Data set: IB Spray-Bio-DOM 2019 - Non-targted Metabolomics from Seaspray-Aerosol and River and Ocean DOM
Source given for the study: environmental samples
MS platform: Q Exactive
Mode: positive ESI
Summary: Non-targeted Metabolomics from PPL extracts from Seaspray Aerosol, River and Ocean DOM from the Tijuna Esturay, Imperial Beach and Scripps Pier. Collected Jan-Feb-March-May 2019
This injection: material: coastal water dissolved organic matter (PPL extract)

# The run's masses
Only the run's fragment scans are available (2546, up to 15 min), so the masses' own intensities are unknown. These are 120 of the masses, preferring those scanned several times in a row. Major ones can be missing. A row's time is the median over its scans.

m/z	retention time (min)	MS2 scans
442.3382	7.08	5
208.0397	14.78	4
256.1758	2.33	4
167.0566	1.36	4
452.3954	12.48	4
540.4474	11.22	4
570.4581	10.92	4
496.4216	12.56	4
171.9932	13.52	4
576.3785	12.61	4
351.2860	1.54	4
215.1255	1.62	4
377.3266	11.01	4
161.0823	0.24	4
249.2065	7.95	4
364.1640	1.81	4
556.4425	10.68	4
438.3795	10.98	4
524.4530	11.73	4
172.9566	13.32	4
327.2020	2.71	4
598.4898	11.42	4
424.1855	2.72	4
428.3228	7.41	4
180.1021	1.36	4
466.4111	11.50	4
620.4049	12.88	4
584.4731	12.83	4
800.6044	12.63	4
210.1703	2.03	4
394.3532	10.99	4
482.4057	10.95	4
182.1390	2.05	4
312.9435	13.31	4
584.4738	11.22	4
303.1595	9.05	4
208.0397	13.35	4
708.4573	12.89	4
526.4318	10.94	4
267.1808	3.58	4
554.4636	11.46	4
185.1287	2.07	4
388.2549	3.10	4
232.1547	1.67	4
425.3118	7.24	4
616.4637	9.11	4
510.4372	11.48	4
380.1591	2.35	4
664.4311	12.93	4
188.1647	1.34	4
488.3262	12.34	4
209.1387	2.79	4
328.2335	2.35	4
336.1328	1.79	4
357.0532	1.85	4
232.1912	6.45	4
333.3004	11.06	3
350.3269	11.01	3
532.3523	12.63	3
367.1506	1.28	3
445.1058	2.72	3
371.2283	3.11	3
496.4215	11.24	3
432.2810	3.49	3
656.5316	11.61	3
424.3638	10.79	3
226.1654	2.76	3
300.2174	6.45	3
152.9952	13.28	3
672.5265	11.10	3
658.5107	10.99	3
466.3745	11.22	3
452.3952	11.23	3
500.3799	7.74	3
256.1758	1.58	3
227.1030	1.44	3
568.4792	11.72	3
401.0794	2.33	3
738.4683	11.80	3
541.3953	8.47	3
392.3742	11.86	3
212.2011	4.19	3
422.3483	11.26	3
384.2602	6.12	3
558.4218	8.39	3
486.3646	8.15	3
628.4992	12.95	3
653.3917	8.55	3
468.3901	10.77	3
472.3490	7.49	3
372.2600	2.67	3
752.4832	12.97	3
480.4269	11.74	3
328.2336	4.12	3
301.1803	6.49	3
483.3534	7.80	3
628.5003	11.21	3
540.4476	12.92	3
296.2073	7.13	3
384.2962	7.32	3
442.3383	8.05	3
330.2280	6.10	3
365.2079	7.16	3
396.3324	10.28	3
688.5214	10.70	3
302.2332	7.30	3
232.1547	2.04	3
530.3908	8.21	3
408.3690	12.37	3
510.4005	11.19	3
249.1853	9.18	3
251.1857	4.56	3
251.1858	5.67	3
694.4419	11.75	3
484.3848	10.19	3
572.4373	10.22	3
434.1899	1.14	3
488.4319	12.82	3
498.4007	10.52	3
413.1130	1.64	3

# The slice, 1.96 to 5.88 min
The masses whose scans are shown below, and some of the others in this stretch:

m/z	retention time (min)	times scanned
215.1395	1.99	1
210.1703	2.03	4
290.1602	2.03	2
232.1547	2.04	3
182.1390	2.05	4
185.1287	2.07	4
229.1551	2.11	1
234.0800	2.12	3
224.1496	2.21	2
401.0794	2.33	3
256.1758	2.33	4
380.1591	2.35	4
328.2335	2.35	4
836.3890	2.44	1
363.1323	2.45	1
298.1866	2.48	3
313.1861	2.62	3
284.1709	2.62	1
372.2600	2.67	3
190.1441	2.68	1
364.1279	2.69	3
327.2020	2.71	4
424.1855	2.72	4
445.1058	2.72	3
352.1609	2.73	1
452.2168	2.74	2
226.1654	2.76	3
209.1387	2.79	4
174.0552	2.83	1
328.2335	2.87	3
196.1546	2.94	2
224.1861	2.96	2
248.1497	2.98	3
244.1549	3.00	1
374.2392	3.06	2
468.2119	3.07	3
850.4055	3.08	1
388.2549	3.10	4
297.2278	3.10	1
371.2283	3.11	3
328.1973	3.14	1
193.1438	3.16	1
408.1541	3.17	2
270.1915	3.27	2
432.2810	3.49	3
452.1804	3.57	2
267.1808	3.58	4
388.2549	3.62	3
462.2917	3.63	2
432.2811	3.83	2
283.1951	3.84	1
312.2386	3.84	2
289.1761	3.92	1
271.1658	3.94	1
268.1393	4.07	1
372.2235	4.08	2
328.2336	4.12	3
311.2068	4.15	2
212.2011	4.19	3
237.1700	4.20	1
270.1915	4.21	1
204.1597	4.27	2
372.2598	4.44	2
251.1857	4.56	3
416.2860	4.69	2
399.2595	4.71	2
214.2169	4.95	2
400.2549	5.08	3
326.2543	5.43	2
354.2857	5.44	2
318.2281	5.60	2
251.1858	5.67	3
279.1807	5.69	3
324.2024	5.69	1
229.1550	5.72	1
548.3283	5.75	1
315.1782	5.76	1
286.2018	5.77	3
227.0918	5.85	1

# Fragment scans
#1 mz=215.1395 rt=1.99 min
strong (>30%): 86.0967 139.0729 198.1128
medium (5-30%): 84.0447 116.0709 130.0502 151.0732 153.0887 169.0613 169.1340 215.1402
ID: C10H19N2O3+; most likely C10H18N2O3 as [M+H]+. No structure assigned. Likely class: Carboxylic acids and derivatives.
Ranked candidates for C10H18N2O3 [M+H]+:
- 0.13 2-amino-5-oxo-5-piperidin-1-ylpentanoic acid, NC(CCC(=O)N1CCCCC1)C(=O)O (in silico)
- 0.87 something else

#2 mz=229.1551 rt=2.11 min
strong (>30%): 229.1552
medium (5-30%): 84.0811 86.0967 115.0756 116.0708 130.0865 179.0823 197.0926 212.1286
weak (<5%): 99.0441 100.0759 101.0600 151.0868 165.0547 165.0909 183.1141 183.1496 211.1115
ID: C11H21N2O3+; most likely C11H20N2O3 as [M+H]+. No structure assigned.

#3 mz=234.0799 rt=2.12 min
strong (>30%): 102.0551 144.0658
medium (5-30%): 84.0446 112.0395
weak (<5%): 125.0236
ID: Peaks explained: 144.0658 C6H10NO3+, 102.0551 C4H8NO2+, 84.0446 C4H6NO+. Composition C9H16NO4S+; not identified further. Likely class: Carboxylic acids and derivatives.

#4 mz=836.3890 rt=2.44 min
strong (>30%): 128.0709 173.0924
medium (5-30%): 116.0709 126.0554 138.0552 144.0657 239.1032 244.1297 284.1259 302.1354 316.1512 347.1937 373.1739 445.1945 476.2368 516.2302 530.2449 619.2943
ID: C34H58N7O17+; most likely C34H57N7O17 as [M+H]+. No structure assigned.

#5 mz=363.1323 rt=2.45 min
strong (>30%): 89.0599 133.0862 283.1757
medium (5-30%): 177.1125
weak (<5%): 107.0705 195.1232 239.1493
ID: Composition C12H27O10S+; not identified further. This ion alone may not settle the call.

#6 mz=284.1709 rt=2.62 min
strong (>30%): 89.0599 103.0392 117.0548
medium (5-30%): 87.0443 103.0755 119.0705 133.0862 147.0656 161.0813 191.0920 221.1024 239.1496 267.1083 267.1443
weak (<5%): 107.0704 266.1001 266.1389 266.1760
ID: C11H26NO7+; most likely C11H22O7 as [M+NH4]+. No structure assigned.

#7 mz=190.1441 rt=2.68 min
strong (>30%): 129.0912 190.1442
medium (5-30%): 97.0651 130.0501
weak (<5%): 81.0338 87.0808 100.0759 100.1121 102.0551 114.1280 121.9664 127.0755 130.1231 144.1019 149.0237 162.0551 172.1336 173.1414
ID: Composition C9H20NO3+; not identified further.

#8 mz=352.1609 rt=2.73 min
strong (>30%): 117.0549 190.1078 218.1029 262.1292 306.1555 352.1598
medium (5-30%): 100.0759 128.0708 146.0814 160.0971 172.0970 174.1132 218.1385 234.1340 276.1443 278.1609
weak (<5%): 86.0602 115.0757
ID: Peaks explained: 306.1555 C13H24NO7+, 218.1029 C9H16NO5+, 190.1078 C8H16NO4+. Composition C14H26NO9+; not identified further. Likely class: Carboxylic acids and derivatives.

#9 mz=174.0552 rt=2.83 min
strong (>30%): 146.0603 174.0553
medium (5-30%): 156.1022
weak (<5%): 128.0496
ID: Fragment formulas: 146.0603 C9H8NO+, 128.0496 C9H6N+. C10H8NO2+; most likely C10H7NO2 as [M+H]+. No structure assigned.
Ranked candidates for C10H7NO2 [M+H]+:
- 0.47 2-quinolinecarboxylic acid, O=C(O)c1ccc2ccccc2n1
- 0.53 something else

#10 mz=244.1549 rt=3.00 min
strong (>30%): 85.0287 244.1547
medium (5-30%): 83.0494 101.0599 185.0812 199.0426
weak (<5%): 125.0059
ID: CAR 5:1, C12H22NO4, [M]+ (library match). The chain is known only by its carbons and double bonds.

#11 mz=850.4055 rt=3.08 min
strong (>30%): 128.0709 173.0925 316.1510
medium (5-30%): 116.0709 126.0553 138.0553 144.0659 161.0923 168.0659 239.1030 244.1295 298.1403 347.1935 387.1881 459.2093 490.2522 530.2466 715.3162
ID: C35H60N7O17+; most likely C35H59N7O17 as [M+H]+. No structure assigned.

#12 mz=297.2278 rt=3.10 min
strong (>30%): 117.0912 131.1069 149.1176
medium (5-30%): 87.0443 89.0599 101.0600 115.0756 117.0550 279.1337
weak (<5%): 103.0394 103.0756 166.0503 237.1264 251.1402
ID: Fragments: 149.1176 C7H17O3+, 131.1069 C7H15O2+, 117.0912 C6H13O2+, 117.0550 C5H9O3+. Composition C14H33O6+; not identified further.

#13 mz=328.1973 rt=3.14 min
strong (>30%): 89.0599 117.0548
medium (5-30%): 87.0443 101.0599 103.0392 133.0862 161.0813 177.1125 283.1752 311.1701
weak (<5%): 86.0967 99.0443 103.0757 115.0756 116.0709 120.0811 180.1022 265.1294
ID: Fragments: 311.1701 C13H27O8+, 283.1752 C12H27O7+, 117.0548 C5H9O3+, 103.0392 C4H7O3+, 89.0599 C4H9O2+, 87.0443 C4H7O2+. C13H30NO8+; most likely C13H26O8 as [M+NH4]+. No structure assigned. Likely class: Carboxylic acids and derivatives.
Ranked candidates for C13H26O8 [M+NH4]+:
- 0.07 COC(=O)COCCOCCOCCOCCOCCO
- 0.05 O=COCCOCCOCCOCCOCCOCCO
- 0.88 something else

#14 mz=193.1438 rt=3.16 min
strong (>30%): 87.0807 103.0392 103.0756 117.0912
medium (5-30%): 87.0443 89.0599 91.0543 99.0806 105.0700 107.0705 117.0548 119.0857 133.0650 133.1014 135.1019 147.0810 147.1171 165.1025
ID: Peaks explained: 117.0912 C6H13O2+, 103.0756 C5H11O2+. C9H21O4+; most likely C9H20O4 as [M+H]+. No structure assigned. Likely class: Organooxygen compounds.

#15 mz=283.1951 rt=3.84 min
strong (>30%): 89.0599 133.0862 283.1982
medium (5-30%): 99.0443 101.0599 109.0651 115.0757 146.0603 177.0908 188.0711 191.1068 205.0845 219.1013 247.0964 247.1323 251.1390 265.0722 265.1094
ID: No confident match or formula.

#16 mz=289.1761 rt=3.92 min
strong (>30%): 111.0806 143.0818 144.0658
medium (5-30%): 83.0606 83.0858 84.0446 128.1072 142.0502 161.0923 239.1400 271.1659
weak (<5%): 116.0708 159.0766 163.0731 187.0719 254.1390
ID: Fragments: 144.0658 C6H10NO3+, 111.0806 C7H11O+. C13H25N2O5+; most likely C13H24N2O5 as [M+H]+. No structure assigned. Likely class: Carboxylic acids and derivatives.

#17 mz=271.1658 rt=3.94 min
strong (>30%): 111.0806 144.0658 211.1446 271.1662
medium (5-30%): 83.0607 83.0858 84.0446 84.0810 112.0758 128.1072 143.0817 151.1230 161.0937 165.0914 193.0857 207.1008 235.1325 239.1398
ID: Elutes with scan 16, and together they fit one molecule, C13H24N2O5, as [M+H]+ there and [M+H-H2O]+ here. The ion is then C13H23N2O4+.

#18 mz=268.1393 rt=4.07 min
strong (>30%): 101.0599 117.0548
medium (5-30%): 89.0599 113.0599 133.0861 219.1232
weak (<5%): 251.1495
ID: C10H22NO7+; most likely C10H18O7 as [M+NH4]+. No structure assigned.

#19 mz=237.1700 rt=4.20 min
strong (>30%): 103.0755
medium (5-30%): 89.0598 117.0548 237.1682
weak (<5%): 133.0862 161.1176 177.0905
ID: Assigned product ions: 117.0548 C5H9O3+, 103.0755 C5H11O2+, 89.0598 C4H9O2+. C11H25O5+; most likely C11H24O5 as [M+H]+. No structure assigned. Likely class: Organooxygen compounds.
Ranked candidates for C11H24O5 [M+H]+:
- 0.10 CC(O)COC(C)COC(C)COCCO
- 0.90 something else

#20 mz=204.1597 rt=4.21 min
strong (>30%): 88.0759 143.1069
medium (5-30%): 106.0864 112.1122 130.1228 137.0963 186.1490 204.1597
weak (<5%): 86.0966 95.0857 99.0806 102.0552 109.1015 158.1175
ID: C10H22NO3+; most likely C10H21NO3 as [M+H]+. No structure assigned. Likely class: Fatty Acyls.
Ranked candidates for C10H21NO3 [M+H]+:
- 0.46 N,N-bis(2-hydroxyethyl)hexanamide, CCCCCC(=O)N(CCO)CCO
- 0.54 something else

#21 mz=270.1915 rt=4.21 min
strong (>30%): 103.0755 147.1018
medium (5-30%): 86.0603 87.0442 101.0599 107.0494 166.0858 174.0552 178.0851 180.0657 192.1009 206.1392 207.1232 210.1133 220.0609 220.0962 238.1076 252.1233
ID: C11H28NO6+; most likely C11H24O6 as [M+NH4]+. No structure assigned.
Ranked candidates for C11H24O6 [M+NH4]+:
- 0.33 1,1-dimethoxy-2-[2-[2-(2-methoxyethoxy)ethoxy]ethoxy]ethane, COCCOCCOCCOCC(OC)OC
- 0.31 2,5,8,11,14-Pentaoxahexadecan-16-ol, COCCOCCOCCOCCOCCO
- 0.36 something else

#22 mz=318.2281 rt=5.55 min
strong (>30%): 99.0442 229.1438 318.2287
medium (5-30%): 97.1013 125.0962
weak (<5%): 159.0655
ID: Tentative composition C16H32NO5+. This ion alone may not settle the call.

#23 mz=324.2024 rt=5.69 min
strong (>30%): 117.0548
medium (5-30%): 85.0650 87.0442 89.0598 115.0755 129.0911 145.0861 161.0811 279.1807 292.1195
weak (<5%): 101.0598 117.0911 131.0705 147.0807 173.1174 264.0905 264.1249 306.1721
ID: Peaks explained: 117.0548 C5H9O3+, 87.0442 C4H7O2+. C14H30NO7+; most likely C14H26O7 as [M+NH4]+. No structure assigned.

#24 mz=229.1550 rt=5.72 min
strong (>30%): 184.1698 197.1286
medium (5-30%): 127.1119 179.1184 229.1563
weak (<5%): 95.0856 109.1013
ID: Tentative composition C11H21N2O3+. This spectrum alone may not be enough to confirm it.

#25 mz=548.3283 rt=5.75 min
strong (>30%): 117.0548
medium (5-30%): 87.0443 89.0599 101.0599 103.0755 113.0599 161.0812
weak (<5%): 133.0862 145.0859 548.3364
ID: Fragments: 161.0812 C7H13O4+, 117.0548 C5H9O3+, 89.0599 C4H9O2+, 87.0443 C4H7O2+. C23H50NO13+; most likely C23H46O13 as [M+NH4]+. No structure assigned. Likely class: Carboxylic acids and derivatives.
Ranked candidates for C23H46O13 [M+NH4]+:
- 0.11 COC(=O)COCCOCCOCCOCCOCCOCCOCCOCCOCCOCCO
- 0.04 O=C(O)CCOCCOCCOCCOCCOCCOCCOCCOCCOCCOCCO
- 0.85 something else

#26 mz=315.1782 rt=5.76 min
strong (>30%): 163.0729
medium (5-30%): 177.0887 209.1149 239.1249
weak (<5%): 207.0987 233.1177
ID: C14H28NaO6+; most likely C14H28O6 as [M+Na]+. No structure assigned. This ion alone may not settle the call.

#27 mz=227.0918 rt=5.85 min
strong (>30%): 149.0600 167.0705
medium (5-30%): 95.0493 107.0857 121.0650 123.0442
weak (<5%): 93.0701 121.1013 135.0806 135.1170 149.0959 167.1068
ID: Fragments: 167.0705 C9H11O3+, 149.0600 C9H9O2+, 123.0442 C7H7O2+. C11H15O5+; most likely C11H14O5 as [M+H]+. No structure assigned.

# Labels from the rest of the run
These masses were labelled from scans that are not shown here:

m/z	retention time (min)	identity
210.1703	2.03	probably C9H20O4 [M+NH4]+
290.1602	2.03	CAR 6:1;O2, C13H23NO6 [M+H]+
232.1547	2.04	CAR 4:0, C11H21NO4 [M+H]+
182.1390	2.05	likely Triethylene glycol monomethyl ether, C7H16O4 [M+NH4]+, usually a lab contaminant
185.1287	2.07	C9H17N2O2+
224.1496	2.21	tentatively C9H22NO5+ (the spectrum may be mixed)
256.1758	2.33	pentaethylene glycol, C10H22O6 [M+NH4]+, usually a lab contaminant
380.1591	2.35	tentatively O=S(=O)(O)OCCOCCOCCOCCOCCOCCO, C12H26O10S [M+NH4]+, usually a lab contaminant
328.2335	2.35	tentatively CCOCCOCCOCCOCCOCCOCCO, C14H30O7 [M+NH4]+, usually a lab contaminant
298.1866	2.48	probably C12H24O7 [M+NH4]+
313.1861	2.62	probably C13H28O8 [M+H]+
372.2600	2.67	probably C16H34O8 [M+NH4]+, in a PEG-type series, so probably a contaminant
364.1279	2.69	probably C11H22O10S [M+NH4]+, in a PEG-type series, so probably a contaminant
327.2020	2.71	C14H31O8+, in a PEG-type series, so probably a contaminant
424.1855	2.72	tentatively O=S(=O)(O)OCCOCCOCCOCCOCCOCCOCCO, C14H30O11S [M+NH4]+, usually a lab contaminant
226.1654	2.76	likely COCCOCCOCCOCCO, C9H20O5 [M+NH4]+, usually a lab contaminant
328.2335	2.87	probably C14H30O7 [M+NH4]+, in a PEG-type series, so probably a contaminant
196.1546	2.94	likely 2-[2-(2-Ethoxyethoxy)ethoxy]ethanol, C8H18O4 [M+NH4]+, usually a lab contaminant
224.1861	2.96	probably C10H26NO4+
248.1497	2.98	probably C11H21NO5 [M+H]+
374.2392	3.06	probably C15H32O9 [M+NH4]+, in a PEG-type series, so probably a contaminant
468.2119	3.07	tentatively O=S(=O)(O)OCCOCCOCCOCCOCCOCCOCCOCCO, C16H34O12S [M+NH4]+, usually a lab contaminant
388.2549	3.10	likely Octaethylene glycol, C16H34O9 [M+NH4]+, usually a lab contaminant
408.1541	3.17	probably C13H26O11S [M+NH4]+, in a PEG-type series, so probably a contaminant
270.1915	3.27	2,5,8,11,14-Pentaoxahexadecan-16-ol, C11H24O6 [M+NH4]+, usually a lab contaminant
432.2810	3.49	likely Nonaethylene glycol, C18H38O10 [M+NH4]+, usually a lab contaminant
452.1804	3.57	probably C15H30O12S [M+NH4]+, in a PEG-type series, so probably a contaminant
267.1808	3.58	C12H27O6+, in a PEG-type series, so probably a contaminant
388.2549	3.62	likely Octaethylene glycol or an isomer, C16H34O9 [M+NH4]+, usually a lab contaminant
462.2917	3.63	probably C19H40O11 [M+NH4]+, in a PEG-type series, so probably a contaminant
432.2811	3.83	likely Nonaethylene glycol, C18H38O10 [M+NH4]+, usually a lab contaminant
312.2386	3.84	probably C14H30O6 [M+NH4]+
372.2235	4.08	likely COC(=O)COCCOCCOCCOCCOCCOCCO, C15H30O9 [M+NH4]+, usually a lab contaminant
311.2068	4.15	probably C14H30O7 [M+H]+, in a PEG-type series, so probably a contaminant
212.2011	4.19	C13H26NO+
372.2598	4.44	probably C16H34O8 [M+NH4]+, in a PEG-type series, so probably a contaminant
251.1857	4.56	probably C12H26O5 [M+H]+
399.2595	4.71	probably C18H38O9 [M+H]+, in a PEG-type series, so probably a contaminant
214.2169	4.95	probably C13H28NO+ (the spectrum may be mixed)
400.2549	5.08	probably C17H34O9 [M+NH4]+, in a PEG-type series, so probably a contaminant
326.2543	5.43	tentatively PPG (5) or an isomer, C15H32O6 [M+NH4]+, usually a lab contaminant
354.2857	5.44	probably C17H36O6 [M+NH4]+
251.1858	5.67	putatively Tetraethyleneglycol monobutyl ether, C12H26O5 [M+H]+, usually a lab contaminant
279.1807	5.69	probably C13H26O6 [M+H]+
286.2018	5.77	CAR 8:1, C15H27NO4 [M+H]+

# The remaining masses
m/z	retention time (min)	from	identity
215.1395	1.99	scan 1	probably C10H18N2O3 [M+H]+
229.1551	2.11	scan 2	probably C11H20N2O3 [M+H]+
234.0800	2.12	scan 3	C9H16NO4S+
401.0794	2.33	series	probably a PEG-type polymer or detergent, in a series 44.026 Da apart in neutral mass
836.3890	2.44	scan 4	probably C34H57N7O17 [M+H]+
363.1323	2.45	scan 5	probably C12H27O10S+, in a PEG-type series, so probably a contaminant
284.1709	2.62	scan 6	probably C11H22O7 [M+NH4]+, in a PEG-type series, so probably a contaminant
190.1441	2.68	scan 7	C9H20NO3+
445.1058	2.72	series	probably a PEG-type polymer or detergent, in a series 44.026 Da apart in neutral mass
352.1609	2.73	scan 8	C14H26NO9+
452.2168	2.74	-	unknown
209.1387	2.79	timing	probably [M+H]+ of the molecule that gives 226.1654 (likely COCCOCCOCCOCCO), usually a lab contaminant
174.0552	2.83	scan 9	probably C10H7NO2 [M+H]+
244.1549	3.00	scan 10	putatively CAR 5:1, C12H22NO4 [M]+
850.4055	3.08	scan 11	probably C35H59N7O17 [M+H]+
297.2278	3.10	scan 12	C14H33O6+
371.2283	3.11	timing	probably [M+H]+ of the molecule that gives 388.2549 (likely Octaethylene glycol), usually a lab contaminant
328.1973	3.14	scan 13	probably C13H26O8 [M+NH4]+, in a PEG-type series, so probably a contaminant
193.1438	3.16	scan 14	probably C9H20O4 [M+H]+
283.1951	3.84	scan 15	unknown
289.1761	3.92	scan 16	probably C13H24N2O5 [M+H]+
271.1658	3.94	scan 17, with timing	probably [M+H-H2O]+ of the molecule that gives 289.1761 (C13H24N2O5)
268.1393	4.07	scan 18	probably C10H18O7 [M+NH4]+
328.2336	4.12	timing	probably [M+NH4]+ of the molecule that gives 311.2068 (C14H30O7), in a PEG-type series, so probably a contaminant
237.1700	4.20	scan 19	probably C11H24O5 [M+H]+
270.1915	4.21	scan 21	probably C11H24O6 [M+NH4]+
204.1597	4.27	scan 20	probably C10H21NO3 [M+H]+
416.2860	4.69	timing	probably [M+NH4]+ of the molecule that gives 399.2595 (C18H38O9), in a PEG-type series, so probably a contaminant
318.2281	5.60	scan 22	tentatively C16H32NO5+
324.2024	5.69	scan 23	probably C14H26O7 [M+NH4]+
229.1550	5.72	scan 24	tentatively C11H21N2O3+
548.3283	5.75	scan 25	probably C23H46O13 [M+NH4]+
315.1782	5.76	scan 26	probably C14H28O6 [M+Na]+
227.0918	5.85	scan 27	probably C11H14O5 [M+H]+

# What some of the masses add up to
- At 2.76 min, 2 masses probably come from one molecule, likely COCCOCCOCCOCCO (C9H20O5), usually a lab contaminant: 226.1654 [M+NH4]+ and 209.1387 [M+H]+.
- At 3.10 min, 2 masses probably come from one molecule, likely Octaethylene glycol (C16H34O9), usually a lab contaminant: 388.2549 [M+NH4]+ and 371.2283 [M+H]+.
- At 3.92 min, 2 masses probably come from one molecule, C13H24N2O5: 289.1761 [M+H]+ and 271.1658 [M+H-H2O]+.
- At 4.15 min, 2 masses probably come from one molecule, C14H30O7, in a PEG-type series, so probably a contaminant: 311.2068 [M+H]+ and 328.2336 [M+NH4]+.
- At 4.71 min, 2 masses probably come from one molecule, C18H38O9, in a PEG-type series, so probably a contaminant: 399.2595 [M+H]+ and 416.2860 [M+NH4]+.